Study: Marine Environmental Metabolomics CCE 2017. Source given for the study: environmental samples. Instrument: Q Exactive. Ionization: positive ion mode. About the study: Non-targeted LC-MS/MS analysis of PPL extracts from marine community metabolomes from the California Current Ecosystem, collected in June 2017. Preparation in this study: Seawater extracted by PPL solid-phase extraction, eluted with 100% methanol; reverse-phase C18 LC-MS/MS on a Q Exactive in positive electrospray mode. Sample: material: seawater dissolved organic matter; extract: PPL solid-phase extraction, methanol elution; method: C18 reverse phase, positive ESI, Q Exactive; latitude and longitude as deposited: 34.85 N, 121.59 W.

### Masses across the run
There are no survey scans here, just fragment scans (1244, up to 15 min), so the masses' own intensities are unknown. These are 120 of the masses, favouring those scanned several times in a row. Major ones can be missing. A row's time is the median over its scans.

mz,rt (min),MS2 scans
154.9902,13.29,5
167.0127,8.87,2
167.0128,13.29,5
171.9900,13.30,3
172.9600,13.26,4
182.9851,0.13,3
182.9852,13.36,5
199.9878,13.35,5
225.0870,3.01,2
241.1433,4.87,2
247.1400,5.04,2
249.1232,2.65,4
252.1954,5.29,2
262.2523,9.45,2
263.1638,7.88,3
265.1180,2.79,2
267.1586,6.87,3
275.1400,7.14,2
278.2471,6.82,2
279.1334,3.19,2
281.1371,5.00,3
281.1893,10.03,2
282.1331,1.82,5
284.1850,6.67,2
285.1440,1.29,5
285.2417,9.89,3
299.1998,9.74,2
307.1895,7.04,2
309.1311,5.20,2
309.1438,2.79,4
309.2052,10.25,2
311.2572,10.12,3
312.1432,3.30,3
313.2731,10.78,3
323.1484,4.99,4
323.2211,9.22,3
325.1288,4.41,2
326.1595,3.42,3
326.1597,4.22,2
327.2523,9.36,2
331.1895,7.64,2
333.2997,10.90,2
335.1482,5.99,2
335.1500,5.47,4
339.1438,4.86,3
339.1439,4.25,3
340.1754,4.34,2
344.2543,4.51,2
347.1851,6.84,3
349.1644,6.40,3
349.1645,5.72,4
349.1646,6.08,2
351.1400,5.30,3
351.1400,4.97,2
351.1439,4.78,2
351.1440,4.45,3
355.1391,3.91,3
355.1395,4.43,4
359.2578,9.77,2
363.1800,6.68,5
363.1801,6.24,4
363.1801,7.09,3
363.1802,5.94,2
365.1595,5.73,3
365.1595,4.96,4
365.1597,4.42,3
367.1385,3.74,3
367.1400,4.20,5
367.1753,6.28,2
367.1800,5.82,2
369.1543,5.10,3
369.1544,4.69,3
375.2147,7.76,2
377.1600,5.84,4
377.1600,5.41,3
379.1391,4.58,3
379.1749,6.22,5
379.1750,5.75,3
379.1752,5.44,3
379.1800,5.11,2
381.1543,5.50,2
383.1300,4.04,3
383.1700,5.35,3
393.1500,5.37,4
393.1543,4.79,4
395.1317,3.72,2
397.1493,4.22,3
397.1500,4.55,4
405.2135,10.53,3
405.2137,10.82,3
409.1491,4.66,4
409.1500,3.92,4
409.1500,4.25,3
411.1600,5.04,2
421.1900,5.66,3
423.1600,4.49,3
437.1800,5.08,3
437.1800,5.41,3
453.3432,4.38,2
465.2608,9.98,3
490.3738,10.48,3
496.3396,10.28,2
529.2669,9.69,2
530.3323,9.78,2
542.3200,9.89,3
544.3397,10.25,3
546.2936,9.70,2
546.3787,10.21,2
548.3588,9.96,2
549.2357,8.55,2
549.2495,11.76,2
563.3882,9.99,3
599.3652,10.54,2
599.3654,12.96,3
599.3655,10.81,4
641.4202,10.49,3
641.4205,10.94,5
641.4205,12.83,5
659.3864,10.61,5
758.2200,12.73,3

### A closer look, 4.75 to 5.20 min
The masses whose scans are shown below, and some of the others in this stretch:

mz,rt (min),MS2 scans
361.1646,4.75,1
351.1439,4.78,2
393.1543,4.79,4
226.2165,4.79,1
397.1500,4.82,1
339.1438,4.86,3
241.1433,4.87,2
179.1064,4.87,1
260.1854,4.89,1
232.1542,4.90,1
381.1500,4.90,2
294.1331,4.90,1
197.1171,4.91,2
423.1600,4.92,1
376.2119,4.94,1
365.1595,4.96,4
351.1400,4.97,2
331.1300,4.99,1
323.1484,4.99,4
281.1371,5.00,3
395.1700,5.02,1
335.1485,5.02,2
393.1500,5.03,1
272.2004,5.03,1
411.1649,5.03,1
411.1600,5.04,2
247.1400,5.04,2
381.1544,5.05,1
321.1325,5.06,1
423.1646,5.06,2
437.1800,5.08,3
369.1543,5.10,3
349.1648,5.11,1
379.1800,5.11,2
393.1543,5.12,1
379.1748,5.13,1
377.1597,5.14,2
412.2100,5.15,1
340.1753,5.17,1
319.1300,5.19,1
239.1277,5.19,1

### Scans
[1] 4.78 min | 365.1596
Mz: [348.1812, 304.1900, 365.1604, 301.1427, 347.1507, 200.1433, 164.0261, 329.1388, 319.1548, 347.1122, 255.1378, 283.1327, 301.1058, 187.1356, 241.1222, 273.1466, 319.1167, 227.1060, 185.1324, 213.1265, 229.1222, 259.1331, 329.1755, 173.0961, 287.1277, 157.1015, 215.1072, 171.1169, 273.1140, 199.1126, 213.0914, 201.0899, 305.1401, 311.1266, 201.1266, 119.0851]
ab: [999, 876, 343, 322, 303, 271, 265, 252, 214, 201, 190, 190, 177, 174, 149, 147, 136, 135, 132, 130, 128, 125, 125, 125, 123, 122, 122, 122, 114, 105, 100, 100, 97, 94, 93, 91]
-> Likely formula C19H24O7 ([M+H]+, ion C19H25O7+). Estimated probability 0.93.
Fragment ions: m/z 365.1604 C19H25O7+ (precursor); m/z 329.1388 C19H21O5+ loss of 2 H2O; m/z 319.1548 C18H23O5+ loss of CH2O2; m/z 319.1167 C17H19O6+ loss of C2H6O; m/z 311.1266 C19H19O4+ loss of 3 H2O; m/z 301.1427 C18H21O4+ loss of CH2O2 + H2O; m/z 301.1058 C17H17O5+; m/z 287.1277 C17H19O4+ loss of C2H6O3; m/z 283.1327 C18H19O3+; m/z 259.1331 C16H19O3+; m/z 255.1378 C17H19O2+; m/z 241.1222 C16H17O2+; m/z 229.1222 C15H17O2+; m/z 227.1060 C15H15O2+; m/z 215.1072 C14H15O2+; m/z 213.1265 C15H17O+; m/z 213.0914 C14H13O2+; m/z 201.1266 C14H17O+; m/z 199.1126 C14H15O+; m/z 185.1324 C14H17+; m/z 173.0961 C12H13O+; m/z 171.1169 C13H15+; m/z 157.1015 C12H13+; m/z 119.0851 C9H11+

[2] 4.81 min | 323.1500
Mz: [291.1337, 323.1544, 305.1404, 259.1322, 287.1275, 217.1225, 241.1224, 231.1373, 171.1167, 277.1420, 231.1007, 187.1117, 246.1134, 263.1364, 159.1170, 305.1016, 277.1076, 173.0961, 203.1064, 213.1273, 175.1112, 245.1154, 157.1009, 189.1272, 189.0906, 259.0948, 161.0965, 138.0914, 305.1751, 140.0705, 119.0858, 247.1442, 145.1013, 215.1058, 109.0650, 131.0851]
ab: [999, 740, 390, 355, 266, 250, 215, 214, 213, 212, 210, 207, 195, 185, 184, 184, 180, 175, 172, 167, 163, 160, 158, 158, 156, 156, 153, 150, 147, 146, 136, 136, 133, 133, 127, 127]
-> Neutral losses: H2O to 305.1404, C2H6O to 277.1076, C6H10O5 to 161.0965. Low-mass fragments fit 171.1167 C13H15+, 159.1170 C12H15+, 157.1009 C12H13+, 140.0705 C7H10NO2+, 138.0914 C8H12NO+, 131.0851 C10H11+, 119.0858 C9H11+, 109.0650 C7H9O+.

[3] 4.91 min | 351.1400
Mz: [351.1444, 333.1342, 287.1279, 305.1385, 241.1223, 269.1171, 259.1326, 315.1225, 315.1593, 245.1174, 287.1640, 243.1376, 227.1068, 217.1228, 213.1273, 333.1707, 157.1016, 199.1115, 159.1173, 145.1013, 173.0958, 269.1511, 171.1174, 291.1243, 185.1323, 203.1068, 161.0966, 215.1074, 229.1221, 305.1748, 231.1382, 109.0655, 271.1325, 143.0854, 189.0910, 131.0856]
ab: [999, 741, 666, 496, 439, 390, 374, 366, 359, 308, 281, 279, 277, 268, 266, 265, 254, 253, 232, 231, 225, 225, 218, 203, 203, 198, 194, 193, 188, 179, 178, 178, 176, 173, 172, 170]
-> Probably not a sample metabolite as such: calcium adduct ion, CaC18H28O2Cl+. Estimated probability 0.52.

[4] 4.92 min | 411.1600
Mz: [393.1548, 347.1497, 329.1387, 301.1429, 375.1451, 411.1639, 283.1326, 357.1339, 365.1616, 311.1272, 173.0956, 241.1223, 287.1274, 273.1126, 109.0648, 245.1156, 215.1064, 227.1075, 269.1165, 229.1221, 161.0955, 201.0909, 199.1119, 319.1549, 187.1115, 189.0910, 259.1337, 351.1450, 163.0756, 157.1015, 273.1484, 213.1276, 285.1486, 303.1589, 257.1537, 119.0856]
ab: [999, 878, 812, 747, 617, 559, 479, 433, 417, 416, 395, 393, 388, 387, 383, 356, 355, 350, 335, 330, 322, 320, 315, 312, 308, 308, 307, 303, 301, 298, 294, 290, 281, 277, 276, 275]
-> Probably not a sample metabolite as such: calcium adduct ion, CaC15H33NO7S+. Estimated probability 0.65.

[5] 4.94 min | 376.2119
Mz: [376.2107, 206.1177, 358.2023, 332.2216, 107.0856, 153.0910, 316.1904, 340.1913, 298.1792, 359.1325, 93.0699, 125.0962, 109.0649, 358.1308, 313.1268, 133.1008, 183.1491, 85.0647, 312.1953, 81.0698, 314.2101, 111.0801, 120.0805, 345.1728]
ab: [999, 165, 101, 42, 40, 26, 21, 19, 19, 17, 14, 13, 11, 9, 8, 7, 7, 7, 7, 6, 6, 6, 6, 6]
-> Ion formula C21H30NO5+; adduct and structure open. Estimated probability 1.00.
Fragment ions: m/z 376.2107 C21H30NO5+ (precursor); m/z 358.2023 C21H28NO4+ loss of H2O; m/z 340.1913 C21H26NO3+ loss of 2 H2O; m/z 332.2216 C20H30NO3+ loss of CO2; m/z 316.1904 C19H26NO3+ loss of C2H4O2; m/z 312.1953 C20H26NO2+ loss of CH2O2 + H2O; m/z 298.1792 C19H24NO2+ loss of C2H6O3; m/z 206.1177 C12H16NO2+; m/z 153.0910 C9H13O2+; m/z 125.0962 C8H13O+; m/z 109.0649 C7H9O+; m/z 107.0856 C8H11+; m/z 93.0699 C7H9+; m/z 85.0647 C5H9O+

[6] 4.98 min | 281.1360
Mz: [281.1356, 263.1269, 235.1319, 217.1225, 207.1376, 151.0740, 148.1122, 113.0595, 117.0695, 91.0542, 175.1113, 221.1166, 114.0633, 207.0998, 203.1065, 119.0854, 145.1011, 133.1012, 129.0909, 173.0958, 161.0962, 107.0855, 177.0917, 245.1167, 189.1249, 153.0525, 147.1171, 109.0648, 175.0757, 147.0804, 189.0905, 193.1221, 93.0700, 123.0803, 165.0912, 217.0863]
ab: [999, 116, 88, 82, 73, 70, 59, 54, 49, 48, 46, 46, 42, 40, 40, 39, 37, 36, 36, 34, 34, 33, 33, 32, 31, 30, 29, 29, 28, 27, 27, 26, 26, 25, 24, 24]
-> Tentative composition C13H22NaO5+. This spectrum alone may not be enough to confirm it. Estimated probability 0.57.
Fragment ions: m/z 281.1356 C13H22NaO5+ (precursor); m/z 221.1166 C13H17O3+; m/z 207.1376 C13H19O2+; m/z 207.0998 C10H16NaO3+ loss of C3H6O2; m/z 203.1065 C13H15O2+; m/z 193.1221 C12H17O2+; m/z 189.1249 C11H18NaO+ loss of C2H4O4; m/z 189.0905 C12H13O2+; m/z 177.0917 C11H13O2+; m/z 175.1113 C12H15O+; m/z 175.0757 C11H11O2+; m/z 173.0958 C12H13O+; m/z 165.0912 C10H13O2+; m/z 161.0962 C11H13O+; m/z 153.0525 C6H10NaO3+; m/z 147.1171 C11H15+; m/z 147.0804 C10H11O+; m/z 129.0909 C7H13O2+; m/z 123.0803 C8H11O+; m/z 119.0854 C9H11+; m/z 117.0695 C9H9+; m/z 113.0595 C6H9O2+; m/z 109.0648 C7H9O+; m/z 107.0855 C8H11+; m/z 93.0700 C7H9+; m/z 91.0542 C7H7+

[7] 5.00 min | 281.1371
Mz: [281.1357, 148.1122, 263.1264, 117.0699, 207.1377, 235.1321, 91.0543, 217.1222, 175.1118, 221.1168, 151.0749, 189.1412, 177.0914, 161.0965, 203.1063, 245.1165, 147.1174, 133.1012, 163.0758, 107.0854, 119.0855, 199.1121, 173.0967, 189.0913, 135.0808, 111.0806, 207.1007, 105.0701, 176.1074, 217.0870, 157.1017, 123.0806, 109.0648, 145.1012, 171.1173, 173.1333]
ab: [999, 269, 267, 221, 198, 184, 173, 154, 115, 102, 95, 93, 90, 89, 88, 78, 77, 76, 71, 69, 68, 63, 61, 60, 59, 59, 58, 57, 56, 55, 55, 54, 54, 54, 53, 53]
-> Neutral losses: H2O to 263.1264, CH2O2 to 235.1321, CH2O2 + H2O to 217.1222, C2H2O3 to 207.1377. Low-mass fragments fit 171.1173 C13H15+, 157.1017 C12H13+, 148.1122 C10H14N+, 147.1174 C11H15+, 135.0808 C9H11O+, 123.0806 C8H11O+, 119.0855 C9H11+, 117.0699 C9H9+, 111.0806 C7H11O+, 109.0648 C7H9O+, 107.0854 C8H11+, 105.0701 C8H9+, 91.0543 C7H7+.

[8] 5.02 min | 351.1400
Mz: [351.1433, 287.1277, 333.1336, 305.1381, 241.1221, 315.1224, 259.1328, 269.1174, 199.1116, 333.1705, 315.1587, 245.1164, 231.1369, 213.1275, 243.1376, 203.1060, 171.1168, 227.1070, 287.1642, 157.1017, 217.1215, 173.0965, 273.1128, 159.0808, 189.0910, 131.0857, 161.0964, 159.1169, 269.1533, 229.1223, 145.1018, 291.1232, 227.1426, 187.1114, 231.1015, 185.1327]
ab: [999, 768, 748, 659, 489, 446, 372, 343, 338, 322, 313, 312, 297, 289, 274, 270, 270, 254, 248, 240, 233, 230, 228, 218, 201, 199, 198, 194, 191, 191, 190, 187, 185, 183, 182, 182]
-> Low-mass fragments fit 171.1168 C13H15+, 159.1169 C12H15+, 157.1017 C12H13+, 131.0857 C10H11+.

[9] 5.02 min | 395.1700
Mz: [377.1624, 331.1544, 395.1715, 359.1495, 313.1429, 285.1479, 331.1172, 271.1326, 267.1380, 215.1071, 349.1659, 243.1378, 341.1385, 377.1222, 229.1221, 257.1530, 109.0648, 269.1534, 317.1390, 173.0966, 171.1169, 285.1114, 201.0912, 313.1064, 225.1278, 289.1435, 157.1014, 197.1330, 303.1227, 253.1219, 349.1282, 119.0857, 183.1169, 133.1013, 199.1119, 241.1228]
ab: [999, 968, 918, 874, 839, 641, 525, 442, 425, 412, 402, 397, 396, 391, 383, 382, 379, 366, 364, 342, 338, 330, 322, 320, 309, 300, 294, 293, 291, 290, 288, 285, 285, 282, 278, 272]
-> Likely formula C20H26O8 ([M+H]+, ion C20H27O8+). Estimated probability 0.95.
Fragment ions: m/z 395.1715 C20H27O8+ (precursor); m/z 359.1495 C20H23O6+ loss of 2 H2O; m/z 349.1659 C19H25O6+ loss of CH2O2; m/z 349.1282 C18H21O7+ loss of C2H6O; m/z 341.1385 C20H21O5+ loss of 3 H2O; m/z 331.1544 C19H23O5+ loss of CH2O2 + H2O; m/z 331.1172 C18H19O6+; m/z 317.1390 C18H21O5+ loss of C2H6O3; m/z 313.1429 C19H21O4+; m/z 313.1064 C18H17O5+; m/z 303.1227 C17H19O5+ loss of C3H8O3; m/z 289.1435 C17H21O4+; m/z 285.1479 C18H21O3+; m/z 285.1114 C17H17O4+; m/z 271.1326 C17H19O3+; m/z 269.1534 C18H21O2+; m/z 267.1380 C18H19O2+; m/z 257.1530 C17H21O2+; m/z 253.1219 C17H17O2+; m/z 243.1378 C16H19O2+; m/z 241.1228 C16H17O2+; m/z 229.1221 C15H17O2+; m/z 225.1278 C16H17O+; m/z 215.1071 C14H15O2+; m/z 201.0912 C13H13O2+; m/z 199.1119 C14H15O+; m/z 197.1330 C15H17+; m/z 183.1169 C14H15+; m/z 173.0966 C12H13O+; m/z 171.1169 C13H15+; m/z 157.1014 C12H13+; m/z 119.0857 C9H11+; m/z 109.0648 C7H9O+

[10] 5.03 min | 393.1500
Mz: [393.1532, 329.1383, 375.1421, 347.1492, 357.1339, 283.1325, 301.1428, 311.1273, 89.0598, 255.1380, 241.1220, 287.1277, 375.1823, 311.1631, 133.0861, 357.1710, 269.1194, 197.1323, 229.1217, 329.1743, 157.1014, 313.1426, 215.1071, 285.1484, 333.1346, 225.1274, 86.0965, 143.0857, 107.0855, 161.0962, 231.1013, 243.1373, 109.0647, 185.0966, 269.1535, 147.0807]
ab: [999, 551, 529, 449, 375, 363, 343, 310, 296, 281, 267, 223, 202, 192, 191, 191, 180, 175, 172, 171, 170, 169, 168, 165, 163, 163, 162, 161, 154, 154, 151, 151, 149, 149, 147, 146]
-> Probably not a sample metabolite as such: calcium adduct ion, CaC15H31NO6S+. Estimated probability 0.52.

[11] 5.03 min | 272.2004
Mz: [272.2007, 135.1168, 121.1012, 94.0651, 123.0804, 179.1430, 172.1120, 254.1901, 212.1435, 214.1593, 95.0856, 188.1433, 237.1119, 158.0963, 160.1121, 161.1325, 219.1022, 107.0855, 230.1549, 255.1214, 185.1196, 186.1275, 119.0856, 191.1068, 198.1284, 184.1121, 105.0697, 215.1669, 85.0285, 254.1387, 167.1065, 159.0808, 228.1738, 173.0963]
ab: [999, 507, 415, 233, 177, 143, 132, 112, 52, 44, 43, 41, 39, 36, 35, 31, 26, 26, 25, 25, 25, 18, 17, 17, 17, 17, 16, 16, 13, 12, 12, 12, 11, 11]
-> Ion formula C18H26NO+; adduct and structure open. Estimated probability 0.99.
Fragment ions: m/z 272.2007 C18H26NO+ (precursor); m/z 254.1901 C18H24N+ loss of H2O; m/z 230.1549 C15H20NO+ loss of C3H6; m/z 214.1593 C15H20N+ loss of C3H6O; m/z 212.1435 C15H18N+ loss of C3H8O; m/z 188.1433 C13H18N+ loss of C5H8O; m/z 179.1430 C12H19O+ loss of C6H7N; m/z 172.1120 C12H14N+; m/z 161.1325 C12H17+; m/z 160.1121 C11H14N+; m/z 158.0963 C11H12N+; m/z 135.1168 C10H15+; m/z 123.0804 C8H11O+; m/z 121.1012 C9H13+; m/z 107.0855 C8H11+; m/z 95.0856 C7H11+; m/z 94.0651 C6H8N+

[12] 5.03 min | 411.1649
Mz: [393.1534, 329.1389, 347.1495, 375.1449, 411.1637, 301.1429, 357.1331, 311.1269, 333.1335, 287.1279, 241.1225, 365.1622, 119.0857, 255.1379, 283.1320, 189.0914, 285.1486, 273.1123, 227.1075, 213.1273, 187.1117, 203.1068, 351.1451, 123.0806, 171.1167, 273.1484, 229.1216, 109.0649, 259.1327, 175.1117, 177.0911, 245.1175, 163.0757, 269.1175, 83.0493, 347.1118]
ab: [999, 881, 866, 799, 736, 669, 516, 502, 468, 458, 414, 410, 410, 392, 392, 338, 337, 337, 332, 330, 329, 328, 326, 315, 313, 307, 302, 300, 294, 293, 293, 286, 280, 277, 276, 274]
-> [M+H]+ of C20H26O9; a weak lead is Bruceine D, CC1=CC(=O)C(O)C2(C)C1CC1OC(=O)C(O)C3(O)C4(C)OCC13C2C(O)C4O or something close to it. Estimated probability 0.69.
Fragment ions: m/z 411.1637 C20H27O9+ (precursor); m/z 393.1534 C20H25O8+ loss of H2O; m/z 375.1449 C20H23O7+ loss of 2 H2O; m/z 357.1331 C20H21O6+ loss of 3 H2O; m/z 351.1451 C18H23O7+ loss of C2H4O2; m/z 347.1495 C19H23O6+ loss of CH2O2 + H2O; m/z 347.1118 C18H19O7+; m/z 333.1335 C18H21O6+ loss of C2H6O3; m/z 329.1389 C19H21O5+; m/z 311.1269 C19H19O4+; m/z 301.1429 C18H21O4+; m/z 287.1279 C17H19O4+; m/z 285.1486 C18H21O3+; m/z 283.1320 C18H19O3+; m/z 273.1484 C17H21O3+; m/z 273.1123 C16H17O4+; m/z 269.1175 C17H17O3+; m/z 259.1327 C16H19O3+; m/z 255.1379 C17H19O2+; m/z 245.1175 C15H17O3+; m/z 241.1225 C16H17O2+; m/z 229.1216 C15H17O2+; m/z 227.1075 C15H15O2+; m/z 213.1273 C15H17O+; m/z 203.1068 C13H15O2+; m/z 189.0914 C12H13O2+; m/z 187.1117 C13H15O+; m/z 177.0911 C11H13O2+; m/z 175.1117 C12H15O+; m/z 171.1167 C13H15+; m/z 163.0757 C10H11O2+; m/z 123.0806 C8H11O+; m/z 119.0857 C9H11+; m/z 109.0649 C7H9O+; m/z 83.0493 C5H7O+

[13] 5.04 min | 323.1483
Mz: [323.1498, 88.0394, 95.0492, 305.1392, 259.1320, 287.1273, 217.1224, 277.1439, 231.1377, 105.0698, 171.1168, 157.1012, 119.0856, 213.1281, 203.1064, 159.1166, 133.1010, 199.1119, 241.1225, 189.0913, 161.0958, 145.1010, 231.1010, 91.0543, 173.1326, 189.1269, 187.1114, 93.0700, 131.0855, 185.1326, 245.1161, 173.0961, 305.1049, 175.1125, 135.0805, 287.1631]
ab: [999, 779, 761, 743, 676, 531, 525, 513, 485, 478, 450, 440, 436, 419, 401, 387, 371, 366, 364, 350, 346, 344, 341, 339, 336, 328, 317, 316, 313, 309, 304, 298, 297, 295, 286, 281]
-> Likely formula C17H22O6 ([M+H]+, ion C17H23O6+). Estimated probability 0.94.
Fragment ions: m/z 323.1498 C17H23O6+ (precursor); m/z 305.1392 C17H21O5+ loss of H2O; m/z 287.1273 C17H19O4+ loss of 2 H2O; m/z 277.1439 C16H21O4+ loss of CH2O2; m/z 259.1320 C16H19O3+ loss of CH2O2 + H2O; m/z 241.1225 C16H17O2+; m/z 231.1377 C15H19O2+ loss of C2H4O4; m/z 231.1010 C14H15O3+ loss of C3H8O3; m/z 217.1224 C14H17O2+; m/z 213.1281 C15H17O+; m/z 203.1064 C13H15O2+; m/z 199.1119 C14H15O+; m/z 189.1269 C13H17O+; m/z 189.0913 C12H13O2+; m/z 187.1114 C13H15O+; m/z 185.1326 C14H17+; m/z 175.1125 C12H15O+; m/z 173.1326 C13H17+; m/z 173.0961 C12H13O+; m/z 171.1168 C13H15+; m/z 161.0958 C11H13O+; m/z 159.1166 C12H15+; m/z 157.1012 C12H13+; m/z 135.0805 C9H11O+; m/z 131.0855 C10H11+; m/z 119.0856 C9H11+; m/z 105.0698 C8H9+; m/z 95.0492 C6H7O+; m/z 93.0700 C7H9+; m/z 91.0543 C7H7+

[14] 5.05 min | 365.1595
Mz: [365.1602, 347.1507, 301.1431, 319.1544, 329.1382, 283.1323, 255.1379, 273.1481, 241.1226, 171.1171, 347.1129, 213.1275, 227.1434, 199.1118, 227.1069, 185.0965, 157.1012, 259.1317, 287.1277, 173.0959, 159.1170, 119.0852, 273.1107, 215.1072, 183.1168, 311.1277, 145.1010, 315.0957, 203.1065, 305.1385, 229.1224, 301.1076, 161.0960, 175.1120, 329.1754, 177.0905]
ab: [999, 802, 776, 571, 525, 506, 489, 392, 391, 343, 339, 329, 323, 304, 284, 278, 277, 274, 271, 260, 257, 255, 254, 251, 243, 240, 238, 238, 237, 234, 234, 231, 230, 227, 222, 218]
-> Likely formula C19H24O7 ([M+H]+, ion C19H25O7+). Estimated probability 0.90.
Fragment ions: m/z 365.1602 C19H25O7+ (precursor); m/z 329.1382 C19H21O5+ loss of 2 H2O; m/z 319.1544 C18H23O5+ loss of CH2O2; m/z 311.1277 C19H19O4+ loss of 3 H2O; m/z 305.1385 C17H21O5+ loss of C2H4O2; m/z 301.1431 C18H21O4+ loss of CH2O2 + H2O; m/z 301.1076 C17H17O5+; m/z 287.1277 C17H19O4+ loss of C2H6O3; m/z 283.1323 C18H19O3+; m/z 273.1481 C17H21O3+ loss of C2H4O4; m/z 255.1379 C17H19O2+; m/z 241.1226 C16H17O2+; m/z 229.1224 C15H17O2+; m/z 227.1434 C16H19O+; m/z 227.1069 C15H15O2+; m/z 215.1072 C14H15O2+; m/z 213.1275 C15H17O+; m/z 203.1065 C13H15O2+; m/z 199.1118 C14H15O+; m/z 185.0965 C13H13O+; m/z 183.1168 C14H15+; m/z 177.0905 C11H13O2+; m/z 175.1120 C12H15O+; m/z 173.0959 C12H13O+; m/z 171.1171 C13H15+; m/z 161.0960 C11H13O+; m/z 159.1170 C12H15+; m/z 157.1012 C12H13+; m/z 119.0852 C9H11+

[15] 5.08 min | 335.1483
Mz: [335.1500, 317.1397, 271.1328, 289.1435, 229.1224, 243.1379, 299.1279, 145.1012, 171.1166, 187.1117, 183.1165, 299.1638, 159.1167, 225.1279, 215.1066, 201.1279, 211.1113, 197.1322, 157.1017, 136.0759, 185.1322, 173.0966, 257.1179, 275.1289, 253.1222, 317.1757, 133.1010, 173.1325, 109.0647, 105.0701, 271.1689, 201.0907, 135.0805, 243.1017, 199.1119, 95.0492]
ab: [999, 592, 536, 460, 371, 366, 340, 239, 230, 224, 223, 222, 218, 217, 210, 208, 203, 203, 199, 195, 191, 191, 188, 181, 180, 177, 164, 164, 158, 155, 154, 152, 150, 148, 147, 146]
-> Ion formula C18H23O6+; adduct and structure open. Estimated probability 1.00.
Fragment ions: m/z 335.1500 C18H23O6+ (precursor); m/z 317.1397 C18H21O5+ loss of H2O; m/z 299.1279 C18H19O4+ loss of 2 H2O; m/z 289.1435 C17H21O4+ loss of CH2O2; m/z 275.1289 C16H19O4+ loss of C2H4O2; m/z 271.1328 C17H19O3+ loss of CH2O2 + H2O; m/z 257.1179 C16H17O3+ loss of C2H6O3; m/z 253.1222 C17H17O2+; m/z 243.1379 C16H19O2+ loss of C2H4O4; m/z 243.1017 C15H15O3+ loss of C3H8O3; m/z 229.1224 C15H17O2+; m/z 225.1279 C16H17O+; m/z 215.1066 C14H15O2+; m/z 211.1113 C15H15O+; m/z 201.1279 C14H17O+; m/z 201.0907 C13H13O2+; m/z 199.1119 C14H15O+; m/z 197.1322 C15H17+; m/z 187.1117 C13H15O+; m/z 185.1322 C14H17+; m/z 183.1165 C14H15+; m/z 173.1325 C13H17+; m/z 173.0966 C12H13O+; m/z 171.1166 C13H15+; m/z 159.1167 C12H15+; m/z 157.1017 C12H13+; m/z 135.0805 C9H11O+; m/z 109.0647 C7H9O+; m/z 105.0701 C8H9+; m/z 95.0492 C6H7O+

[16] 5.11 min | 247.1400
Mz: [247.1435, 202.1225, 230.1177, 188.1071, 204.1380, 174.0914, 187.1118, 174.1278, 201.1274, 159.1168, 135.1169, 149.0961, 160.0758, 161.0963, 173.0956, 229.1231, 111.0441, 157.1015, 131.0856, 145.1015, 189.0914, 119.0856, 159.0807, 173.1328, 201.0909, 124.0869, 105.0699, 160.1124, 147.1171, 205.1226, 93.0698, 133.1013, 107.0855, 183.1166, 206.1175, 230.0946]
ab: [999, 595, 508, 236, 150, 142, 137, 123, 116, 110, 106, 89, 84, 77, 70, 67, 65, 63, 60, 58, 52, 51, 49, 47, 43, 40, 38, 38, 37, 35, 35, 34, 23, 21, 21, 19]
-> Low-mass fragments fit 174.1278 C12H16N+, 173.1328 C13H17+, 149.0961 C10H13O+, 147.1171 C11H15+, 135.1169 C10H15+, 124.0869 C6H10N3+, 119.0856 C9H11+, 111.0441 C6H7O2+, 105.0699 C8H9+, 93.0698 C7H9+.

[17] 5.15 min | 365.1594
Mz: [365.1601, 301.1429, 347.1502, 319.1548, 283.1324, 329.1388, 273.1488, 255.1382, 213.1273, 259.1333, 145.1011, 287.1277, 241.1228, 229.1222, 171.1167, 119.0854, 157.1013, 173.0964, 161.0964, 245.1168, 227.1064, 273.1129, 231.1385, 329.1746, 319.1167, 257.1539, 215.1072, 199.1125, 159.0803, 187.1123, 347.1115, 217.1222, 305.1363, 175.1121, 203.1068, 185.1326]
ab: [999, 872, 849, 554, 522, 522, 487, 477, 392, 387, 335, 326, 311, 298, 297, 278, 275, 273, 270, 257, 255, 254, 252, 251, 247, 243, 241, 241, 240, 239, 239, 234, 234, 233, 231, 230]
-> Ion formula C19H25O7+; adduct and structure open. Estimated probability 1.00.
Fragment ions: m/z 365.1601 C19H25O7+ (precursor); m/z 347.1502 C19H23O6+ loss of H2O; m/z 329.1388 C19H21O5+ loss of 2 H2O; m/z 319.1548 C18H23O5+ loss of CH2O2; m/z 319.1167 C17H19O6+ loss of C2H6O; m/z 301.1429 C18H21O4+ loss of CH2O2 + H2O; m/z 287.1277 C17H19O4+ loss of C2H6O3; m/z 283.1324 C18H19O3+; m/z 273.1488 C17H21O3+ loss of C2H4O4; m/z 273.1129 C16H17O4+ loss of C3H8O3; m/z 259.1333 C16H19O3+; m/z 257.1539 C17H21O2+; m/z 255.1382 C17H19O2+; m/z 245.1168 C15H17O3+; m/z 241.1228 C16H17O2+; m/z 231.1385 C15H19O2+; m/z 229.1222 C15H17O2+; m/z 227.1064 C15H15O2+; m/z 217.1222 C14H17O2+; m/z 215.1072 C14H15O2+; m/z 213.1273 C15H17O+; m/z 203.1068 C13H15O2+; m/z 199.1125 C14H15O+; m/z 187.1123 C13H15O+; m/z 185.1326 C14H17+; m/z 175.1121 C12H15O+; m/z 173.0964 C12H13O+; m/z 171.1167 C13H15+; m/z 161.0964 C11H13O+; m/z 159.0803 C11H11O+; m/z 157.1013 C12H13+; m/z 119.0854 C9H11+

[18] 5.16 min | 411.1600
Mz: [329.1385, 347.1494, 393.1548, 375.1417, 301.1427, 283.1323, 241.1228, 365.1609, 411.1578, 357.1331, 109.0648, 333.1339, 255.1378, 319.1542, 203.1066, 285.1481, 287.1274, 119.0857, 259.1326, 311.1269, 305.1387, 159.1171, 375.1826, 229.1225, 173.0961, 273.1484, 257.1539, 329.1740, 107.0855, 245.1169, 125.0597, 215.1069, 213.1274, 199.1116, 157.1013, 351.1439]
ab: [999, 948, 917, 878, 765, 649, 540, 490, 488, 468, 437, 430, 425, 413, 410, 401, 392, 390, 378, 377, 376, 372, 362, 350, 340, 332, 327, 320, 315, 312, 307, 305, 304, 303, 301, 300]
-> Likely metal adduct ion. Estimated probability 0.66.

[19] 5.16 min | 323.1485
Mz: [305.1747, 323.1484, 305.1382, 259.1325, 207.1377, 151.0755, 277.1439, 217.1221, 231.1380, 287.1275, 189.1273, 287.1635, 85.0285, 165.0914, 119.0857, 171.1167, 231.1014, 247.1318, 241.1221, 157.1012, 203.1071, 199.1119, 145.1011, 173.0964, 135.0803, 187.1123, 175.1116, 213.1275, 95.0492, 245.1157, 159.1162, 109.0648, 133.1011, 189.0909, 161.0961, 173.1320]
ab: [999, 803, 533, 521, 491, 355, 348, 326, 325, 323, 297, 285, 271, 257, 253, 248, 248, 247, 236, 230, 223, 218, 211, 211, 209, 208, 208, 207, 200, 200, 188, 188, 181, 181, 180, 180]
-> Likely formula C17H22O6 ([M+H]+, ion C17H23O6+). Estimated probability 0.87.
Fragment ions: m/z 323.1484 C17H23O6+ (precursor); m/z 305.1382 C17H21O5+ loss of H2O; m/z 287.1275 C17H19O4+ loss of 2 H2O; m/z 277.1439 C16H21O4+ loss of CH2O2; m/z 259.1325 C16H19O3+ loss of CH2O2 + H2O; m/z 241.1221 C16H17O2+; m/z 231.1380 C15H19O2+ loss of C2H4O4; m/z 231.1014 C14H15O3+ loss of C3H8O3; m/z 217.1221 C14H17O2+; m/z 213.1275 C15H17O+; m/z 207.1377 C13H19O2+; m/z 203.1071 C13H15O2+; m/z 199.1119 C14H15O+; m/z 189.1273 C13H17O+; m/z 189.0909 C12H13O2+; m/z 187.1123 C13H15O+; m/z 175.1116 C12H15O+; m/z 173.1320 C13H17+; m/z 173.0964 C12H13O+; m/z 171.1167 C13H15+; m/z 165.0914 C10H13O2+; m/z 161.0961 C11H13O+; m/z 159.1162 C12H15+; m/z 157.1012 C12H13+; m/z 151.0755 C9H11O2+; m/z 135.0803 C9H11O+; m/z 119.0857 C9H11+; m/z 109.0648 C7H9O+; m/z 95.0492 C6H7O+; m/z 85.0285 C4H5O2+

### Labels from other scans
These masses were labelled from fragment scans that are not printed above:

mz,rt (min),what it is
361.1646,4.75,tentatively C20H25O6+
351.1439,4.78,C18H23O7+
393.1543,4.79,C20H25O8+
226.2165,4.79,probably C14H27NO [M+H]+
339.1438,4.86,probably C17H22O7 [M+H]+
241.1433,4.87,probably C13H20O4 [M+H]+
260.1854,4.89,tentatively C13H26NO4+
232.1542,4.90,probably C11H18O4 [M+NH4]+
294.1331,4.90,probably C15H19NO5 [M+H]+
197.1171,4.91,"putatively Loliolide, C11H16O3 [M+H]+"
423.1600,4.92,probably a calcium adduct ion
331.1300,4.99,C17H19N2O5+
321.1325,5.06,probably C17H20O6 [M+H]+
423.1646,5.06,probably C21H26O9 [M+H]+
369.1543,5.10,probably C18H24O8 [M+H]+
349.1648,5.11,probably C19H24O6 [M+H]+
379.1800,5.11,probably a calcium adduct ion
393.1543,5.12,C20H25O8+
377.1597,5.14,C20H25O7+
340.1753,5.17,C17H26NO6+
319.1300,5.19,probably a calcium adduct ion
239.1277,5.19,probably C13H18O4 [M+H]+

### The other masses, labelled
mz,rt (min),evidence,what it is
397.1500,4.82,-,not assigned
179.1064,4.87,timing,probably [M+H-H2O]+ of the molecule that gives 197.1171 (putatively Loliolide)
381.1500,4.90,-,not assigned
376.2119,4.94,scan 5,C21H30NO5+
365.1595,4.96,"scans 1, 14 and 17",probably C19H24O7 [M+H]+
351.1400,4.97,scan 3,probably a calcium adduct ion
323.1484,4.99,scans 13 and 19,probably C17H22O6 [M+H]+
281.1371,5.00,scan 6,tentatively C13H22NaO5+
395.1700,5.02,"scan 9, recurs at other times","probably C20H26O8 [M+H]+ (perhaps background, or a peak's tail)"
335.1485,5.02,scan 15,C18H23O6+
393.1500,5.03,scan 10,probably a calcium adduct ion
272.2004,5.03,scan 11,C18H26NO+
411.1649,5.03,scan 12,"tentatively Bruceine D or an isomer, C20H26O9 [M+H]+"
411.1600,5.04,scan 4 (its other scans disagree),probably a calcium adduct ion
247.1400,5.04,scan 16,not assigned
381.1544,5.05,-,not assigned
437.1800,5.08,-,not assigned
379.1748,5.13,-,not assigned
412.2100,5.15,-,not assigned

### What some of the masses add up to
- At 4.91 min, 2 masses probably come from one molecule, putatively Loliolide (C11H16O3): 197.1171 [M+H]+ and 179.1064 [M+H-H2O]+.